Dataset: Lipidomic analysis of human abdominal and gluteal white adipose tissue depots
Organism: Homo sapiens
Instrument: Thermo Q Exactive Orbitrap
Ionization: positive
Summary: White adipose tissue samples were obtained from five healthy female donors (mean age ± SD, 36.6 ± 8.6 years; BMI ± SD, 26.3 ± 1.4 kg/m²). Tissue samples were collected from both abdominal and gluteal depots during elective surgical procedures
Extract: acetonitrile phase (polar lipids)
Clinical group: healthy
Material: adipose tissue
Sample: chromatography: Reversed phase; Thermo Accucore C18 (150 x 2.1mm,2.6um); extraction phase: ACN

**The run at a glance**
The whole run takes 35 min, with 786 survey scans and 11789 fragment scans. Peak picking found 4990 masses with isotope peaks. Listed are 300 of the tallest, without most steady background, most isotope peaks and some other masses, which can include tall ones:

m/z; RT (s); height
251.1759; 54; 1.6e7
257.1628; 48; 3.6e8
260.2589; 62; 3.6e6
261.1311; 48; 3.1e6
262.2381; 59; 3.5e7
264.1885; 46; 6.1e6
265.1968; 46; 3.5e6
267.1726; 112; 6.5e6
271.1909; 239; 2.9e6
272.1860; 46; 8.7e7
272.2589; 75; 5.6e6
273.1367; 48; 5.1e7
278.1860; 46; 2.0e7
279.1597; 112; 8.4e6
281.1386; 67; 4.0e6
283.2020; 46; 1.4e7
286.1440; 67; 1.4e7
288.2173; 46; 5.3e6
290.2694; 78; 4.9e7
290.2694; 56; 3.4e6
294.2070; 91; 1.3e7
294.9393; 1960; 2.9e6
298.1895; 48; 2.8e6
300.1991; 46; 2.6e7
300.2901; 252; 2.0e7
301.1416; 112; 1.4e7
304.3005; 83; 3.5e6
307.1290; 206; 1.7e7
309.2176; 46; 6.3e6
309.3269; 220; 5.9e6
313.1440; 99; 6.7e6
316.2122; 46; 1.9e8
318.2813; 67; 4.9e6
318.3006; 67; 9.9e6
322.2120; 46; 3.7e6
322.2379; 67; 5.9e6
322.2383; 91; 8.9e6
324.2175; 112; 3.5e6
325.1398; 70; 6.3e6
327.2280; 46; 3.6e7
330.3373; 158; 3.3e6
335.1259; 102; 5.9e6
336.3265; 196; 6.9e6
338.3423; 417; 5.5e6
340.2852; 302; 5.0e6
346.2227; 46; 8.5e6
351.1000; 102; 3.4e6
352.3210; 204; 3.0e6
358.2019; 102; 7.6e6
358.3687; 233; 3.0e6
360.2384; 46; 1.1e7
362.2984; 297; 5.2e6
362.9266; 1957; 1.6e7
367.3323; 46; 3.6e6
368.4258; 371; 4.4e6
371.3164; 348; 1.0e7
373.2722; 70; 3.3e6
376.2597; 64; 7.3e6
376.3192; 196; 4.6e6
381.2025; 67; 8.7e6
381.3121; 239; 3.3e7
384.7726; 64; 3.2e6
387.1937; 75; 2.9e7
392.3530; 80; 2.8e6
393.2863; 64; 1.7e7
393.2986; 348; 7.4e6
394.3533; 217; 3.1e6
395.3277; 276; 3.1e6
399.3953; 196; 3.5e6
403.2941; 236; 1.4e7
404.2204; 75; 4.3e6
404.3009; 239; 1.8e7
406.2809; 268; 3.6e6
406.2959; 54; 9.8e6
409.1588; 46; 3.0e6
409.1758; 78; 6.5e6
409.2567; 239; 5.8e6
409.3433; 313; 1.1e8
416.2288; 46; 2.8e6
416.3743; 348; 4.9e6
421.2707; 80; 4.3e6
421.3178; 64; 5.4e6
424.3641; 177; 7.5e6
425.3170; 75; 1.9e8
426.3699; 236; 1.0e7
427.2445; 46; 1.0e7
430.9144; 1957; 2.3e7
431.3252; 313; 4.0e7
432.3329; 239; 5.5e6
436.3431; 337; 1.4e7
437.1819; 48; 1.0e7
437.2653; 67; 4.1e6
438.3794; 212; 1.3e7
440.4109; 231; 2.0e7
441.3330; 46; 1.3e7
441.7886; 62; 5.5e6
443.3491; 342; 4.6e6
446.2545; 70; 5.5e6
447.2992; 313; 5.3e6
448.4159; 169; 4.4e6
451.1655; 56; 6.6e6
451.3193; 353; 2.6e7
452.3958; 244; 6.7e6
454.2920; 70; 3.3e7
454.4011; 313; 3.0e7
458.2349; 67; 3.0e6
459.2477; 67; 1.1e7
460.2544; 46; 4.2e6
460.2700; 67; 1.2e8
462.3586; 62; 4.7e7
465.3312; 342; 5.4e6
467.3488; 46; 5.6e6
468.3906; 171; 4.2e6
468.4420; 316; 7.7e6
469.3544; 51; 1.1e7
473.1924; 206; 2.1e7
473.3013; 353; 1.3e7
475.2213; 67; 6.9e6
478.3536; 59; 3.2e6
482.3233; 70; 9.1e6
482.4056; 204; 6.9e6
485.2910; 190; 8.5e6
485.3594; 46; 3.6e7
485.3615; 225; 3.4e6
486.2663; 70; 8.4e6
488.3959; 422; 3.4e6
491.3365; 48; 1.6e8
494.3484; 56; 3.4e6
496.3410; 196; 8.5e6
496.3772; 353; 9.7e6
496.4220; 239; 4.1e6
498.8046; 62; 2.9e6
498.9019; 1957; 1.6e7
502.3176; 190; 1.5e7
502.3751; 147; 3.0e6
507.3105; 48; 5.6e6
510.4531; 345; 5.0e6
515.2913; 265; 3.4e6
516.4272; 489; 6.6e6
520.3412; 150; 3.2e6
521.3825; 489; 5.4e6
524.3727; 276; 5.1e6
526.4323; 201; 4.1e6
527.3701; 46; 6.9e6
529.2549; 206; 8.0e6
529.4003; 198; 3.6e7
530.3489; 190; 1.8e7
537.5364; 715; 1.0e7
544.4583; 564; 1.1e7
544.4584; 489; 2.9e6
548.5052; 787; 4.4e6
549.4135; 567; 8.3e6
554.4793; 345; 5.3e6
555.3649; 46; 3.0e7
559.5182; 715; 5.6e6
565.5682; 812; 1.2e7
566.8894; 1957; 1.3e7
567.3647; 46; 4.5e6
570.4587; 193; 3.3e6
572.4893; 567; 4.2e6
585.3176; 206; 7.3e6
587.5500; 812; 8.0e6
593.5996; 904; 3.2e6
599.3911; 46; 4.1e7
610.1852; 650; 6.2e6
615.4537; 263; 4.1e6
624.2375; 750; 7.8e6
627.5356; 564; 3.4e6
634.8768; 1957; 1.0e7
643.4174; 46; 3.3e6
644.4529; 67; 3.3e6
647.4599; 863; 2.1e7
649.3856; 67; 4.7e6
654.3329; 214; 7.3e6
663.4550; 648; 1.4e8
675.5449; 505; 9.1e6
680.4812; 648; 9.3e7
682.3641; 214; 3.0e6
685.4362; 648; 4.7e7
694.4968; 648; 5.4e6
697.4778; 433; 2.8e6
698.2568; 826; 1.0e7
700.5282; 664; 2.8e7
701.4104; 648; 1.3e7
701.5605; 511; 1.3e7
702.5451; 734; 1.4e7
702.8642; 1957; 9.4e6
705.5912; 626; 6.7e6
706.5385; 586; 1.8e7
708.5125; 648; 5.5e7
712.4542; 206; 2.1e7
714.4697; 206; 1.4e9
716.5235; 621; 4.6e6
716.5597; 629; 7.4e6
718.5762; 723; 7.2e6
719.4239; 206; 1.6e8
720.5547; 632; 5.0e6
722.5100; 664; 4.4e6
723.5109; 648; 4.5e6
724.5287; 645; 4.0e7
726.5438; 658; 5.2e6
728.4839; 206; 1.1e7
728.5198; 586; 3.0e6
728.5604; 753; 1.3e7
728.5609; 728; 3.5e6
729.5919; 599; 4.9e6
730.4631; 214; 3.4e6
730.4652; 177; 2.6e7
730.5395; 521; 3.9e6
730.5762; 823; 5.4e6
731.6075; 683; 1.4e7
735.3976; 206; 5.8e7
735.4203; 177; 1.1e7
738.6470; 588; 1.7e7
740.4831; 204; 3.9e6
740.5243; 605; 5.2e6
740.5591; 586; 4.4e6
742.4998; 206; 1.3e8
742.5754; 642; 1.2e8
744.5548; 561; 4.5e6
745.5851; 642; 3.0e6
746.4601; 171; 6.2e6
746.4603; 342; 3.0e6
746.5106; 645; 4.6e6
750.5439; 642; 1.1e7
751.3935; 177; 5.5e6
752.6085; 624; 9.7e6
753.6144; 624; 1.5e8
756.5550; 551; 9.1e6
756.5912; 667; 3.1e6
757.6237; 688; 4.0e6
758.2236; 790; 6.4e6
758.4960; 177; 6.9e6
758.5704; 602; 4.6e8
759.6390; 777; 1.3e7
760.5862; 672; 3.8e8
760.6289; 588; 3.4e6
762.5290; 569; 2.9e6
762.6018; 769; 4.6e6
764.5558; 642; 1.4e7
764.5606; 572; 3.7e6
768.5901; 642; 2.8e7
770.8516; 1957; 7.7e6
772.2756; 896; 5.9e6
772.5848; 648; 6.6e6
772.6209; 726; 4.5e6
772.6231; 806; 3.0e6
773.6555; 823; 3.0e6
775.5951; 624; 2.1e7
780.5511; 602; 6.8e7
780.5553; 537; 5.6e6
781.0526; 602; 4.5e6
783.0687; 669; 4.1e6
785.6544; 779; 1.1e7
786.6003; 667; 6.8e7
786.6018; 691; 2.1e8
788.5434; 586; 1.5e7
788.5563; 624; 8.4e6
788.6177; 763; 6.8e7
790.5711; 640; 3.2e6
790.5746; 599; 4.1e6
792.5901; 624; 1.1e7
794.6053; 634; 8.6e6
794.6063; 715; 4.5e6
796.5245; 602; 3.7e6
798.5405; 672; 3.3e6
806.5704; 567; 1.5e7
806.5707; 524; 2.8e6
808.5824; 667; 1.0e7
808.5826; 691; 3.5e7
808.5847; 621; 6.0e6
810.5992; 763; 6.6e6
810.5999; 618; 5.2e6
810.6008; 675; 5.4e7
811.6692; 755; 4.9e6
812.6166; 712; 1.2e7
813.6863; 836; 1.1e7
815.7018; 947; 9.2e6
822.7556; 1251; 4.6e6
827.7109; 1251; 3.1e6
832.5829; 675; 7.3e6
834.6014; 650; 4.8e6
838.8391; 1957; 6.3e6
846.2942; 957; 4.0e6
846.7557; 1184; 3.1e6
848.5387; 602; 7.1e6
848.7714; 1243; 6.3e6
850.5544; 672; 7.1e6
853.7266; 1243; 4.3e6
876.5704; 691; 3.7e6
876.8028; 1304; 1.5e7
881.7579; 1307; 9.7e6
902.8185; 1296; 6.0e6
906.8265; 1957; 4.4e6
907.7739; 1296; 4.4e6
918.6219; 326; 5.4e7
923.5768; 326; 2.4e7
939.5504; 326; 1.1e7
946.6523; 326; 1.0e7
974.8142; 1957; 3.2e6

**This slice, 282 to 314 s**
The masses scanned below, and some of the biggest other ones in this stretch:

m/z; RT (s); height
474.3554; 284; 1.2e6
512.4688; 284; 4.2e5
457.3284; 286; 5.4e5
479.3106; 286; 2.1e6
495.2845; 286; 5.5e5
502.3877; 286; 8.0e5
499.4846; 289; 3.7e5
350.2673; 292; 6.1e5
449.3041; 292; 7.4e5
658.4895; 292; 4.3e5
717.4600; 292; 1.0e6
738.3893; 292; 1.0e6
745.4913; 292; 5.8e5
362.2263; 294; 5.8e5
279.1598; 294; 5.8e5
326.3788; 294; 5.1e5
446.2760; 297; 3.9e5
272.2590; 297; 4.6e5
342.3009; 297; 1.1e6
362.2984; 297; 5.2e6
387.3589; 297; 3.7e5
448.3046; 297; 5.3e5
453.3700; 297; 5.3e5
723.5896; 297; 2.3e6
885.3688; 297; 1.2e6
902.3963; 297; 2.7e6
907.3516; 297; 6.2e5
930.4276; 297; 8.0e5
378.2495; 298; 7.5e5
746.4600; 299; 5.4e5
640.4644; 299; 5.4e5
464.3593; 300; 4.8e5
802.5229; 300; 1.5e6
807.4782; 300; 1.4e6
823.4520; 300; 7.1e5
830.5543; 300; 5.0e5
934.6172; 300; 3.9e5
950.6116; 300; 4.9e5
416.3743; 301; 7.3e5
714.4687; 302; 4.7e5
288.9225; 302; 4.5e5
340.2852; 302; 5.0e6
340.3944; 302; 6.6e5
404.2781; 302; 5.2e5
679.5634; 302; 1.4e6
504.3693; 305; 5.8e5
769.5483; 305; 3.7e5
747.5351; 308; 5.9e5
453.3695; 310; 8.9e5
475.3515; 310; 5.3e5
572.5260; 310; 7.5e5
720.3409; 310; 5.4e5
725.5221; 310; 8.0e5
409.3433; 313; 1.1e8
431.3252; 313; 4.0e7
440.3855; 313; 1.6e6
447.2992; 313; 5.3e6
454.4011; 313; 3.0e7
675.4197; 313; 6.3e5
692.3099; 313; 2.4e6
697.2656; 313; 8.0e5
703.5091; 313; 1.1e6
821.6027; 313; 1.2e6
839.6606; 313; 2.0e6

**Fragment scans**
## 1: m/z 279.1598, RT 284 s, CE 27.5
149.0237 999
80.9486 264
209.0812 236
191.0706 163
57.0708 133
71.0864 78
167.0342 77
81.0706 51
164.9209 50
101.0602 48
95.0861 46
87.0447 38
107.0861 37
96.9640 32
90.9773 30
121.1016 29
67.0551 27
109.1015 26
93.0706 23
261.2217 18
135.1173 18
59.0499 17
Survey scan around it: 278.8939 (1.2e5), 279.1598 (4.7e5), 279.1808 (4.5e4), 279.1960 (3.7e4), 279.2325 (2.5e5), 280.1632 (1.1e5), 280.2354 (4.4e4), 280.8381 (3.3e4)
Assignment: Likely formula C16H22O4 ([M+H]+, ion C16H23O4+). Estimated probability 0.97. Class: Benzene and substituted derivatives.
Candidates for C16H22O4 [M+H]+, with the chance of each:
- 2-O-pentan-2-yl 1-O-propyl benzene-1,2-dicarboxylate, CCCOC(=O)c1ccccc1C(=O)OC(C)CCC, p=0.06
- Dibutyl phthalate, CCCCOC(=O)c1ccccc1C(=O)OCCCC, p=0.04
- Diisobutyl phthalate, CC(C)COC(=O)c1ccccc1C(=O)OCC(C)C, p=0.03
- not listed, p=0.87
Peaks:
- 209.0812 C11H13O4+ (loss of C5H10)
- 191.0706 C11H11O3+ (loss of C5H12O)
- 167.0342 C8H7O4+
- 149.0237 C8H5O3+
- 101.0602 C5H9O2+
- 95.0861 C7H11+
- 81.0706 C6H9+
- 71.0864 C5H11+
- 57.0708 C4H9+

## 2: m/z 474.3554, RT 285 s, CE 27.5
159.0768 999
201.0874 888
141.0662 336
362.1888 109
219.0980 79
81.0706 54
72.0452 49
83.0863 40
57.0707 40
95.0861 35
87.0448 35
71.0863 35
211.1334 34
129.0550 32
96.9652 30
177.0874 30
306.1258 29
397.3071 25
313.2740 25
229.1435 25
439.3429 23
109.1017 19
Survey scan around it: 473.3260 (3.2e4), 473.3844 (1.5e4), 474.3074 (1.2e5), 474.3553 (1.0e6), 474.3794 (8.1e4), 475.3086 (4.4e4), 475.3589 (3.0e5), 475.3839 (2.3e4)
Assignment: Fragments with one fitting formula: 159.0768 C6H11N2O3+, 141.0662 C6H9N2O2+, 81.0706 C6H9+. Candidate ion formulas, none certain: C24H48N3O6+ 0.13. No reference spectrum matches.

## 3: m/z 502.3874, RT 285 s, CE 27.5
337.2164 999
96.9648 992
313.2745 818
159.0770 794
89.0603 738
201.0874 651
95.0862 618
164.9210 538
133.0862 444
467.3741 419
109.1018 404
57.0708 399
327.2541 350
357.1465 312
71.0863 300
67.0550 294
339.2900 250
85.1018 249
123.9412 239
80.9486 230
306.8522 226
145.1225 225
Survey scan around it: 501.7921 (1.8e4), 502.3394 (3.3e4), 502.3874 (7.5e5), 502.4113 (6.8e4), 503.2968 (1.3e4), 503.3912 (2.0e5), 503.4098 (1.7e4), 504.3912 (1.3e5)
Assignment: Fragments with one fitting formula: 159.0770 C6H11N2O3+, 145.1225 C8H17O2+, 133.0862 C6H13O3+, 109.1018 C8H13+, 95.0862 C7H11+, 89.0603 C4H9O2+, 85.1018 C6H13+, 71.0863 C5H11+, 67.0550 C5H7+. No confident formula. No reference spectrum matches.

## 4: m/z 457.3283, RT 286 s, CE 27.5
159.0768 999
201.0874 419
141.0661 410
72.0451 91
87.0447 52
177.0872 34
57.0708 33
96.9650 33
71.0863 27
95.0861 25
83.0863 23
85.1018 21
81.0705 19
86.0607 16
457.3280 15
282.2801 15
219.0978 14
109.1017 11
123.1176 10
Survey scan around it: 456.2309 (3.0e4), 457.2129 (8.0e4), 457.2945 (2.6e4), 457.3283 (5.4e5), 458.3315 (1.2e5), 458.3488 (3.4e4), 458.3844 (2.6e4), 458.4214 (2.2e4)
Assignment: Ion C24H45N2O6+; neutral C24H44N2O6, RDBE 4; structure open.
Peaks:
- 457.3280 precursor
- 201.0874 C8H13N2O4+
- 159.0768 C6H11N2O3+
- 141.0661 C6H9N2O2+
- 87.0447 C4H7O2+
- 72.0451 C3H6NO+

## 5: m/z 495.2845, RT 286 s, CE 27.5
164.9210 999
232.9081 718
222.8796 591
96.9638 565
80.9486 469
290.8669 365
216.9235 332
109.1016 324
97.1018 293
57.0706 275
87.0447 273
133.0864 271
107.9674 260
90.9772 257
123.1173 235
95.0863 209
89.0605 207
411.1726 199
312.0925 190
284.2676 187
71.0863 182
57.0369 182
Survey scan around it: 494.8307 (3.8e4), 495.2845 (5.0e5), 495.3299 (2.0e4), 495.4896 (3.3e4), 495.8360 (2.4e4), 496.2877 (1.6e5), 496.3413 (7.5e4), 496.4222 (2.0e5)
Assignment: Comes out with scan 4, and the two masses fit one molecule, C24H44N2O6, as [M+H]+ there and [M+K]+ here. Without that clue: Fragments with one fitting formula: 133.0864 C6H13O3+, 123.1173 C9H15+, 109.1016 C8H13+, 97.1018 C7H13+, 95.0863 C7H11+, 89.0605 C4H9O2+, 87.0447 C4H7O2+, 71.0863 C5H11+, 57.0706 C4H9+. No confident formula. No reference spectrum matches.

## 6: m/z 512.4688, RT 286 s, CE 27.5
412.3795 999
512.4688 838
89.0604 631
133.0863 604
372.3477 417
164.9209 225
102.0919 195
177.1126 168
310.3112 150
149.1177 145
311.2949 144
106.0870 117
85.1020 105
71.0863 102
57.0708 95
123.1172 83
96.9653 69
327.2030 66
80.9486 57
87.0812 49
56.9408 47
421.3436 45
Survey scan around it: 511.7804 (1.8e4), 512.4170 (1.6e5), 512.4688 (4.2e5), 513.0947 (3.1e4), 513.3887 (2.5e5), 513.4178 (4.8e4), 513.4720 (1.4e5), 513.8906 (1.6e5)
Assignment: Fragments with one fitting formula: 149.1177 C7H17O3+, 133.0863 C6H13O3+, 123.1172 C9H15+, 106.0870 C4H12NO2+, 102.0919 C5H12NO+, 89.0604 C4H9O2+, 85.1020 C6H13+, 71.0863 C5H11+. No confident formula. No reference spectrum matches.

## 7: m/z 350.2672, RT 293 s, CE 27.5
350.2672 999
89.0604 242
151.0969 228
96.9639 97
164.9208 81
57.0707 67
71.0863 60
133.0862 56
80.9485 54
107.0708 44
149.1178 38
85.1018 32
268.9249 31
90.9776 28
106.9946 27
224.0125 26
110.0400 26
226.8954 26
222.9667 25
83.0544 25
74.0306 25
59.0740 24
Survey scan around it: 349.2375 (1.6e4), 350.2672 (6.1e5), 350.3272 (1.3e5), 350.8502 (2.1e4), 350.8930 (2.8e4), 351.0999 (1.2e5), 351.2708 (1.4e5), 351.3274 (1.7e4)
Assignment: Fragments with one fitting formula: 149.1178 C7H17O3+, 133.0862 C6H13O3+, 107.0708 C4H11O3+, 89.0604 C4H9O2+, 85.1018 C6H13+, 71.0863 C5H11+, 57.0707 C4H9+. No confident formula. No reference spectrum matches.

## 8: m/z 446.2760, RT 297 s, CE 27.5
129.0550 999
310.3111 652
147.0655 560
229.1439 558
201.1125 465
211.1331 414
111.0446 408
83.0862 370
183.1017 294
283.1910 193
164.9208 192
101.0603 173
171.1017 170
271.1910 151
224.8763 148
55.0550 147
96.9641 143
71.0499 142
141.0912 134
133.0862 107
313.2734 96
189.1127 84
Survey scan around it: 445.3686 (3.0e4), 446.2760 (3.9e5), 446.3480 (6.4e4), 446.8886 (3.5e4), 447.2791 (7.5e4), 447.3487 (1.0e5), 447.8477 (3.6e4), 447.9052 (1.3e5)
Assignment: Ion formula C22H40NO8+; adduct and structure open. Estimated probability 0.92.
Peaks:
- 283.1910 C16H27O4+
- 271.1910 C15H27O4+
- 229.1439 C12H21O4+
- 211.1331 C12H19O3+
- 201.1125 C10H17O4+
- 189.1127 C9H17O4+
- 183.1017 C10H15O3+
- 171.1017 C9H15O3+
- 147.0655 C6H11O4+
- 141.0912 C8H13O2+
- 133.0862 C6H13O3+
- 129.0550 C6H9O3+
- 111.0446 C6H7O2+
- 101.0603 C5H9O2+
- 83.0862 C6H11+
- 71.0499 C4H7O+
- 55.0550 C4H7+

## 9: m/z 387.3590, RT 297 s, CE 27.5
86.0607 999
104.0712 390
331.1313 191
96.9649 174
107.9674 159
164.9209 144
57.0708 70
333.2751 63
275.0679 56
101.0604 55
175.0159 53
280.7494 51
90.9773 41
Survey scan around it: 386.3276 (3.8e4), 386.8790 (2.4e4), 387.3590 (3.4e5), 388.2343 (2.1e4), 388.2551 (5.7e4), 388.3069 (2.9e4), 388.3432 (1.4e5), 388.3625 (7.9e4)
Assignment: [M+NH4]+ of C22H43NO3; a weak lead is N-Stearoyl GABA, CCCCCCCCCCCCCCCCCC(=O)NCCCC(=O)O or something close to it. Estimated probability 0.65.
Peaks:
- 104.0712 C4H10NO2+
- 101.0604 C5H9O2+
- 86.0607 C4H8NO+
- 57.0708 C4H9+

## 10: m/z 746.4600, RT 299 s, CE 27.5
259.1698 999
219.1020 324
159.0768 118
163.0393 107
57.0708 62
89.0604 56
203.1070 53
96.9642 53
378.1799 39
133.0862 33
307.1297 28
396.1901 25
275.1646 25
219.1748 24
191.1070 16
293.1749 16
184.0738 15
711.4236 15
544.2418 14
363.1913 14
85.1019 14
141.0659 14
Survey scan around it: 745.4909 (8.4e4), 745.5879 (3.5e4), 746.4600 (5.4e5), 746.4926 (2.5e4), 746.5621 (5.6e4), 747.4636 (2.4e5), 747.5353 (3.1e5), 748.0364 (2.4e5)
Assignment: Fragments with one fitting formula: 159.0768 C6H11N2O3+, 89.0604 C4H9O2+. Candidate ion formulas, none certain: C40H64N3O10+ 0.22. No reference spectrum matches.

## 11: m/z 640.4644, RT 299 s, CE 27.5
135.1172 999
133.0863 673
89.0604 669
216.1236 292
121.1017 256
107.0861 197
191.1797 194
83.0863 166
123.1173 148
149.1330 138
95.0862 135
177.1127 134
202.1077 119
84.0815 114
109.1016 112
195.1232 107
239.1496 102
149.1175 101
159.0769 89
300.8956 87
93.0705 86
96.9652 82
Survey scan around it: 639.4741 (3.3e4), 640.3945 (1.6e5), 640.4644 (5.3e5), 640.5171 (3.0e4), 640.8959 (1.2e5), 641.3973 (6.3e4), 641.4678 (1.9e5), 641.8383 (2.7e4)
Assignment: Ion formula probably C32H66NO11+. This spectrum alone may not be enough to confirm it. Estimated probability 0.79.
Peaks:
- 239.1496 C10H23O6+
- 216.1236 C10H18NO4+
- 202.1077 C9H16NO4+
- 195.1232 C8H19O5+
- 191.1797 C14H23+
- 177.1127 C8H17O4+
- 149.1330 C11H17+
- 149.1175 C7H17O3+
- 135.1172 C10H15+
- 133.0863 C6H13O3+
- 123.1173 C9H15+
- 121.1017 C9H13+
- 109.1016 C8H13+
- 107.0861 C8H11+
- 95.0862 C7H11+
- 93.0705 C7H9+
- 89.0604 C4H9O2+
- 83.0863 C6H11+

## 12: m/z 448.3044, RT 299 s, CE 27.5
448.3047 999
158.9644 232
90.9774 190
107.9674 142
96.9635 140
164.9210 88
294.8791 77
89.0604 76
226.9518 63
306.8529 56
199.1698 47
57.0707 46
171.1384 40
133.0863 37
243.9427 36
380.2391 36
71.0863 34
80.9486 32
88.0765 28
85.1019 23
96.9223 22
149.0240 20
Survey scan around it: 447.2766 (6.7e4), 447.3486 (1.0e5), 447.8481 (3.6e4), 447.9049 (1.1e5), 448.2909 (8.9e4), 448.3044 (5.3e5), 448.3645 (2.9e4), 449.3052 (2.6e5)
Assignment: Fragments with one fitting formula: 171.1384 C10H19O2+, 133.0863 C6H13O3+, 89.0604 C4H9O2+, 88.0765 C4H10NO+, 85.1019 C6H13+, 71.0863 C5H11+. No confident formula. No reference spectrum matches.

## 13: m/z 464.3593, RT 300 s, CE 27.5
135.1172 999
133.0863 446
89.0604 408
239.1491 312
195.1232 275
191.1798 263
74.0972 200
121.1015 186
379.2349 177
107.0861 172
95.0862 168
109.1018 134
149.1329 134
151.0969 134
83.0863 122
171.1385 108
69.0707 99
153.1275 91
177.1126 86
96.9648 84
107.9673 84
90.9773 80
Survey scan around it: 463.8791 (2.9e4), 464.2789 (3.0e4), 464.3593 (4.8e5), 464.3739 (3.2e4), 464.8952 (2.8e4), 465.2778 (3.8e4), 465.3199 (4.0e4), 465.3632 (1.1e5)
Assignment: Ion formula probably C24H50NO7+. This spectrum alone may not be enough to confirm it. Estimated probability 0.81.
Peaks:
- 239.1491 C10H23O6+
- 195.1232 C8H19O5+
- 191.1798 C14H23+
- 171.1385 C10H19O2+
- 153.1275 C10H17O+
- 151.0969 C6H15O4+
- 149.1329 C11H17+
- 135.1172 C10H15+
- 121.1015 C9H13+
- 109.1018 C8H13+
- 107.0861 C8H11+
- 95.0862 C7H11+
- 83.0863 C6H11+
- 69.0707 C5H9+

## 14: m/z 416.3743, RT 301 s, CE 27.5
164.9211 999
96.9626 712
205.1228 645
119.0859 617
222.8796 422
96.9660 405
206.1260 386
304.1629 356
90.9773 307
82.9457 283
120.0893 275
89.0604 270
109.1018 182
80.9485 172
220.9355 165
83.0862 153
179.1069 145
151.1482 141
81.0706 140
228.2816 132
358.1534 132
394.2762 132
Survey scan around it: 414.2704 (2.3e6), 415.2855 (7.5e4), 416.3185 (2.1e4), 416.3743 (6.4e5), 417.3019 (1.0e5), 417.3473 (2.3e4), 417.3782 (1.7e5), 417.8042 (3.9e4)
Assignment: Ion formula probably C24H50NO4+. This scan alone may not settle the call. Much of the strong signal is not assigned to this ion.

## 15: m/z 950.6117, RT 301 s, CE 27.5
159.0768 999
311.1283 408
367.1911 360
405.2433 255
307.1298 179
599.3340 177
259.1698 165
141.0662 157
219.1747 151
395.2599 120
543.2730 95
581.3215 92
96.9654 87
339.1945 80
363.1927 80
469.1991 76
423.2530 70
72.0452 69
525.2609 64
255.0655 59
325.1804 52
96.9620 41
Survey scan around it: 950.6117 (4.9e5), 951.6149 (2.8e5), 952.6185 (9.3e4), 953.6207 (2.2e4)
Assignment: Fragments with one fitting formula: 159.0768 C6H11N2O3+, 141.0662 C6H9N2O2+, 72.0452 C3H6NO+. No confident formula. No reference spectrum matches.

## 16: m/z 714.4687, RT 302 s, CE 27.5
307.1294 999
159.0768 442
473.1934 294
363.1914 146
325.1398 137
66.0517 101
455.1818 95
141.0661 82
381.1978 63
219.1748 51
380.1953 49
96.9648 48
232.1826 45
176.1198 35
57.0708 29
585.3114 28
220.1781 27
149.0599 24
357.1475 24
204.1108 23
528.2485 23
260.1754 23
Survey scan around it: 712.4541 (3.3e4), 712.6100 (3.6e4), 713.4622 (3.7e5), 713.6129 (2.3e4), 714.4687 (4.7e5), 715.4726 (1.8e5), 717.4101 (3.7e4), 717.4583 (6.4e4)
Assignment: Likely Antioxidant 697, CC(C)(C)c1cc(CCC(=O)OCCNC(=O)C(=O)NCCOC(=O)CCc2cc(C(C)(C)C)c(O)c(C(C)(C)C)c2)cc(C(C)(C)C)c1O (C40H60N2O8, [M+NH4]+). Estimated probability 0.82. Class: Carboxylic acids and derivatives.
Candidates for C40H60N2O8 [M+NH4]+, with the chance of each:
- Antioxidant 697, CC(C)(C)c1cc(CCC(=O)OCCNC(=O)C(=O)NCCOC(=O)CCc2cc(C(C)(C)C)c(O)c(C(C)(C)C)c2)cc(C(C)(C)C)c1O, p=0.82
- not listed, p=0.18
Peaks:
- 473.1934 C24H29N2O8+
- 381.1978 C26H25N2O+
- 325.1398 C15H21N2O6+
- 307.1294 C15H19N2O5+
- 232.1826 C14H22N3+
- 219.1748 C15H23O+
- 159.0768 C6H11N2O3+
- 141.0661 C6H9N2O2+

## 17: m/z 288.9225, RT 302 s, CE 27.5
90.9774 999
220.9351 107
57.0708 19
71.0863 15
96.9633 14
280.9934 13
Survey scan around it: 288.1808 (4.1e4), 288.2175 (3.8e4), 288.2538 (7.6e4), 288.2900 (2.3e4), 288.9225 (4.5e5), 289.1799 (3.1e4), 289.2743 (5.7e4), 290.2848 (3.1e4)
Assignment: Likely inorganic or metal-containing ion. Estimated probability 0.80.

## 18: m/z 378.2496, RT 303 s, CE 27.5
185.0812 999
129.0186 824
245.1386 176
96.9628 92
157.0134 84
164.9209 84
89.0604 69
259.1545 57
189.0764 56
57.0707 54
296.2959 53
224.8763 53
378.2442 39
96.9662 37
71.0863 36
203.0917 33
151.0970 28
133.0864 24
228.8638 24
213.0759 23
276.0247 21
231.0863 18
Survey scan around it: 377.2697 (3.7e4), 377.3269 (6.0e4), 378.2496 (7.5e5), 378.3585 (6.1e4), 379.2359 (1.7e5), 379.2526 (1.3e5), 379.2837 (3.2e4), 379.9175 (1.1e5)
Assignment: Likely Tributyl citrate, CCCCOC(=O)CC(O)(CC(=O)OCCCC)C(=O)OCCCC (C18H32O7, [M+NH4]+). Estimated probability 0.72. Class: Carboxylic acids and derivatives.
Candidates for C18H32O7 [M+NH4]+, with the chance of each:
- Tributyl citrate, CCCCOC(=O)CC(O)(CC(=O)OCCCC)C(=O)OCCCC, p=0.72
- tris(2-methylpropyl) 2-hydroxypropane-1,2,3-tricarboxylate, CC(C)COC(=O)CC(O)(CC(=O)OCC(C)C)C(=O)OCC(C)C, p=0.05
- dibutyl 2-(1-butylperoxyethenyl)-2-hydroxybutanedioate, C=C(OOCCCC)C(O)(CC(=O)OCCCC)C(=O)OCCCC, p=0.03
- not listed, p=0.20
Peaks:
- 259.1545 C13H23O5+
- 245.1386 C12H21O5+
- 189.0764 C8H13O5+
- 185.0812 C9H13O4+
- 157.0134 C6H5O5+
- 129.0186 C5H5O4+
- 89.0604 C4H9O2+
- 57.0707 C4H9+

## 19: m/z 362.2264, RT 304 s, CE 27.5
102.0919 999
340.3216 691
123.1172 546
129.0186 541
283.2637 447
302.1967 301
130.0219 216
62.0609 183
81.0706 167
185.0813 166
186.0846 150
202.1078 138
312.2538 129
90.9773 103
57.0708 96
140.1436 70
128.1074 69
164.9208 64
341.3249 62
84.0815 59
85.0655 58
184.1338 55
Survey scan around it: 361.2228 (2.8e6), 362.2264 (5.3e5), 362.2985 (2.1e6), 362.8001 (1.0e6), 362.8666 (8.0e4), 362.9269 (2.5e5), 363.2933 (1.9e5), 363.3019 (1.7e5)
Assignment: Ion formula C18H33O7+; adduct and structure open. What was isolated is the M+1 isotope of that ion. The spectrum may be mixed.

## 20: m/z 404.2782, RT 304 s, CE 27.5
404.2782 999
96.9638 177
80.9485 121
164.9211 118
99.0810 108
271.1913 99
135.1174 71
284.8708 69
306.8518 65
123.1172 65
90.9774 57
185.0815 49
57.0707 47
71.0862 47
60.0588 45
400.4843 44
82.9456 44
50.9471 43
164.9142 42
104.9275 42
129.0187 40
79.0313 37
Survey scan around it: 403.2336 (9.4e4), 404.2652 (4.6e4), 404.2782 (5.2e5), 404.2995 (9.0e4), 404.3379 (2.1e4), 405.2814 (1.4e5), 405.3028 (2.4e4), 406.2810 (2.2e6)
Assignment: Fragments with one fitting formula: 135.1174 C10H15+, 129.0187 C5H5O4+, 123.1172 C9H15+, 99.0810 C6H11O+, 71.0862 C5H11+, 57.0707 C4H9+. No confident formula. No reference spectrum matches.

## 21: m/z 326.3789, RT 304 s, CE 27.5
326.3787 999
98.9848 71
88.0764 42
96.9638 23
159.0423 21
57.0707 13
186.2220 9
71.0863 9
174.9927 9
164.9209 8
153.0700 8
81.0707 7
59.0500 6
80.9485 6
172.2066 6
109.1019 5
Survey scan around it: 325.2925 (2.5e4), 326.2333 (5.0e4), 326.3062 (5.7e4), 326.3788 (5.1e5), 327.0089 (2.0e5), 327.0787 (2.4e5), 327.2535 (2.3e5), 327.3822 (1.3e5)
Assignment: Ion formula probably C22H48N+.

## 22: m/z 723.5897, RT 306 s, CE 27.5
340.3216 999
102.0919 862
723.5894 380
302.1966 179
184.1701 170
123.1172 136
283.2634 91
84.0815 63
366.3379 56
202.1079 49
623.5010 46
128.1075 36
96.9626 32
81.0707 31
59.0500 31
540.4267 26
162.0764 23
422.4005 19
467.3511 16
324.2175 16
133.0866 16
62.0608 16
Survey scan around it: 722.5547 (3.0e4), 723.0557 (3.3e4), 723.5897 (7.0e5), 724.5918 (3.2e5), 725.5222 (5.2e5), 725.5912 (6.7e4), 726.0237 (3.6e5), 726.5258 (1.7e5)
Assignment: Likely formula C42H78N2O7 ([M+H]+, ion C42H79N2O7+). Estimated probability 0.76.
Candidates for C42H78N2O7 [M+H]+, with the chance of each:
- CCCCCCCCCCCCCCCC(=O)OCCN1C(C)(C)CC(OC(=O)CCC(=O)OC2CC(C)(C)N(CCO)C(C)(C)C2)CC1(C)C (in silico), p=0.19
- not listed, p=0.81
Peaks:
- 723.5894 precursor
- 623.5010 C36H67N2O6+
- 366.3379 C23H44NO2+
- 340.3216 C21H42NO2+
- 302.1966 C15H28NO5+
- 283.2634 C18H35O2+
- 202.1079 C9H16NO4+
- 184.1701 C11H22NO+
- 123.1172 C9H15+
- 102.0919 C5H12NO+
- 84.0815 C5H10N+

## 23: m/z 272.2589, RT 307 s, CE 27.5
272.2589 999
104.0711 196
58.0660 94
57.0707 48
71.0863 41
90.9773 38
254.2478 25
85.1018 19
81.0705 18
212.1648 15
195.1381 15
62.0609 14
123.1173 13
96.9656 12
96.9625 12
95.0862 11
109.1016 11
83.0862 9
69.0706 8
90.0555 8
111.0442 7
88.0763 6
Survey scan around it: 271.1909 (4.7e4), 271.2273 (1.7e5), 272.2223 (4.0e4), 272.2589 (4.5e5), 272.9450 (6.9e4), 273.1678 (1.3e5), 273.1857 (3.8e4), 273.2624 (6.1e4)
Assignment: Likely 2-(Dodecyldimethylammonio)acetate, CCCCCCCCCCCC[N+](C)(C)CC(=O)[O-] or a close isomer (C16H33NO2, [M+H]+). Estimated probability 0.72.
Peaks:
- 272.2589 precursor
- 123.1173 C9H15+
- 109.1016 C8H13+
- 104.0711 C4H10NO2+
- 95.0862 C7H11+
- 85.1018 C6H13+
- 83.0862 C6H11+
- 81.0705 C6H9+
- 71.0863 C5H11+
- 62.0609 C2H8NO+
- 58.0660 C3H8N+
- 57.0707 C4H9+

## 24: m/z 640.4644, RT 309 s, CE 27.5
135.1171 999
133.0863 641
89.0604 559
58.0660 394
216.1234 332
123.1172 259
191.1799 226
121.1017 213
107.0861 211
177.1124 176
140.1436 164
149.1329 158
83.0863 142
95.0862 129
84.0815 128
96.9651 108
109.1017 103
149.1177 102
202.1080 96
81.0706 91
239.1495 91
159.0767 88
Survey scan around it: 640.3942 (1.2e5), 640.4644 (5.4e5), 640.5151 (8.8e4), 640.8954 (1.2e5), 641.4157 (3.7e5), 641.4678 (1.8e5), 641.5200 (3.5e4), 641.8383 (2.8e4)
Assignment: Ion formula probably C32H66NO11+. This spectrum alone may not be enough to confirm it. Estimated probability 0.79.
Peaks:
- 239.1495 C10H23O6+
- 216.1234 C10H18NO4+
- 202.1080 C9H16NO4+
- 191.1799 C14H23+
- 177.1124 C8H17O4+
- 149.1329 C11H17+
- 149.1177 C7H17O3+
- 135.1171 C10H15+
- 133.0863 C6H13O3+
- 123.1172 C9H15+
- 121.1017 C9H13+
- 109.1017 C8H13+
- 107.0861 C8H11+
- 95.0862 C7H11+
- 89.0604 C4H9O2+
- 83.0863 C6H11+
- 81.0706 C6H9+

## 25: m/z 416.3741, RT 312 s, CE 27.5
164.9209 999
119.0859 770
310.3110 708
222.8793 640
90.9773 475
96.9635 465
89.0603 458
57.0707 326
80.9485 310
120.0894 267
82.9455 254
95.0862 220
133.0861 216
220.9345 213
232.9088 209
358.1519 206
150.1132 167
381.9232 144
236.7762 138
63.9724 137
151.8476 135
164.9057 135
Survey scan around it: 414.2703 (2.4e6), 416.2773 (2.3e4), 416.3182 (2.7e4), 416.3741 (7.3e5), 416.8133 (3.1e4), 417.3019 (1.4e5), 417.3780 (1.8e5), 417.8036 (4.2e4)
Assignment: Ion formula probably C24H50NO4+. Much of the strong signal is not assigned to this ion.

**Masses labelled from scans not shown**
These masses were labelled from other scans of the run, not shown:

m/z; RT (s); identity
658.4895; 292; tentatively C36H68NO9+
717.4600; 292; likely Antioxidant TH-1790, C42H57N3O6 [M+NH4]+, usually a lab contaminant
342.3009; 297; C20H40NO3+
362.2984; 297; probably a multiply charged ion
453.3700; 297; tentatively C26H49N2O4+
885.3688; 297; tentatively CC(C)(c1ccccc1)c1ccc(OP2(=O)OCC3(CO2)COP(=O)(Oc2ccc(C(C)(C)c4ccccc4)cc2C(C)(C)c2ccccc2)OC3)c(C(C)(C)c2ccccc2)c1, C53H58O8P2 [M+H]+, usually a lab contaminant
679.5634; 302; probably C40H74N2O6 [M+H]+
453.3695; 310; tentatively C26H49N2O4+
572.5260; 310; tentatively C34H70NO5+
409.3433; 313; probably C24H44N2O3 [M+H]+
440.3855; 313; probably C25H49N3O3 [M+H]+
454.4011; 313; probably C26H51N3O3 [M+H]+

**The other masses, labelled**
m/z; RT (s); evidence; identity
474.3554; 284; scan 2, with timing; probably [M+NH4]+ of the molecule that gives 457.3284 (C24H44N2O6)
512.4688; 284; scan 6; unknown
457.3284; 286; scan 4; C24H45N2O6+, which with 479.3106, 474.3554 and 495.2845 fits [M+H]+ of C24H44N2O6
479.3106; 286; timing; probably [M+Na]+ of the molecule that gives 457.3284 (C24H44N2O6)
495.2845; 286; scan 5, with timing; probably [M+K]+ of the molecule that gives 457.3284 (C24H44N2O6)
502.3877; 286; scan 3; unknown
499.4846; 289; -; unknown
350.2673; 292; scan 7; unknown
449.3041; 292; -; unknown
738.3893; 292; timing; probably [M+K]+ of the molecule that gives 717.4600 (likely Antioxidant TH-1790), usually a lab contaminant
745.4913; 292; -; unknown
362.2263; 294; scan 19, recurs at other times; perhaps an isotope peak of C18H33O7+ (perhaps background, or a peak's tail)
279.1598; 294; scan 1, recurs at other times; probably C16H22O4 [M+H]+ (perhaps background, or a peak's tail)
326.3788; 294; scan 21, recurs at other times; tentatively C22H48N+ (perhaps background, or a peak's tail)
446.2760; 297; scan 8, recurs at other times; C22H40NO8+ (perhaps background, or a peak's tail)
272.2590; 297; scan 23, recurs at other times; likely 2-(Dodecyldimethylammonio)acetate or an isomer, C16H33NO2 [M+H]+, usually a lab contaminant (perhaps background, or a peak's tail)
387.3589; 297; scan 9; tentatively N-Stearoyl GABA or an isomer, C22H43NO3 [M+NH4]+
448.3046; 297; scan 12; unknown
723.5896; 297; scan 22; probably C42H78N2O7 [M+H]+
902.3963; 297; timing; probably [M+NH4]+ of the molecule that gives 885.3688 (C53H58O8P2), usually a lab contaminant
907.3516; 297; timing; probably [M+Na]+ of the molecule that gives 885.3688 (C53H58O8P2), usually a lab contaminant
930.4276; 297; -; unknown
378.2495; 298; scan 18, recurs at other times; likely Tributyl citrate, C18H32O7 [M+NH4]+, usually a lab contaminant (perhaps background, or a peak's tail)
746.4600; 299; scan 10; unknown
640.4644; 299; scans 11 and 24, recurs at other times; tentatively C32H66NO11+ (perhaps background, or a peak's tail)
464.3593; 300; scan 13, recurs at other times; tentatively C24H50NO7+ (perhaps background, or a peak's tail)
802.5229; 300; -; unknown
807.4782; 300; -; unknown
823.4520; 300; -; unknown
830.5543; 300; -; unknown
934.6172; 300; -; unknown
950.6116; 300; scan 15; unknown
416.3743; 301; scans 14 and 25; tentatively C24H50NO4+ (the spectrum may be mixed)
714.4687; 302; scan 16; likely Antioxidant 697, C40H60N2O8 [M+NH4]+, usually a lab contaminant
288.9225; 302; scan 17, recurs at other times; probably an inorganic or metal-containing ion (perhaps background, or a peak's tail)
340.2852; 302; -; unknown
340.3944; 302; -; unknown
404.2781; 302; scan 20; unknown
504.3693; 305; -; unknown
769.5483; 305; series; probably a PEG-type polymer or detergent, one of a series with steps of C2H4O
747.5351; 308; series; probably a PEG-type polymer or detergent, one of a series with steps of C2H4O
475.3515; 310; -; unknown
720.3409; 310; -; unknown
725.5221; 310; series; probably a PEG-type polymer or detergent, one of a series with steps of C2H4O
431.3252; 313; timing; probably [M+Na]+ of the molecule that gives 409.3433 (C24H44N2O3)
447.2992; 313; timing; probably [M+K]+ of the molecule that gives 409.3433 (C24H44N2O3)
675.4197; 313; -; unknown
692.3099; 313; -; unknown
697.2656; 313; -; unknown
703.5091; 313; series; probably a PEG-type polymer or detergent, one of a series with steps of C2H4O
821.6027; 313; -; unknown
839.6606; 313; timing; probably [2M+Na]+ of the molecule that gives 409.3433 (C24H44N2O3)

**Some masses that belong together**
- At 286 s, 4 masses probably come from one molecule, C24H44N2O6: 457.3284 [M+H]+, 479.3106 [M+Na]+, 474.3554 [M+NH4]+ and 495.2845 [M+K]+.
- At 292 s, 2 masses probably come from one molecule, likely Antioxidant TH-1790 (C42H57N3O6), usually a lab contaminant: 717.4600 [M+NH4]+ and 738.3893 [M+K]+.
- At 297 s, 3 masses probably come from one molecule, tentatively CC(C)(c1ccccc1)c1ccc(OP2(=O)OCC3(CO2)COP(=O)(Oc2ccc(C(C)(C)c4ccccc4)cc2C(C)(C)c2ccccc2)OC3)c(C(C)(C)c2ccccc2)c1 (C53H58O8P2), usually a lab contaminant: 885.3688 [M+H]+, 907.3516 [M+Na]+ and 902.3963 [M+NH4]+.
- At 313 s, 4 masses probably come from one molecule, C24H44N2O3: 409.3433 [M+H]+, 431.3252 [M+Na]+, 447.2992 [M+K]+ and 839.6606 [2M+Na]+.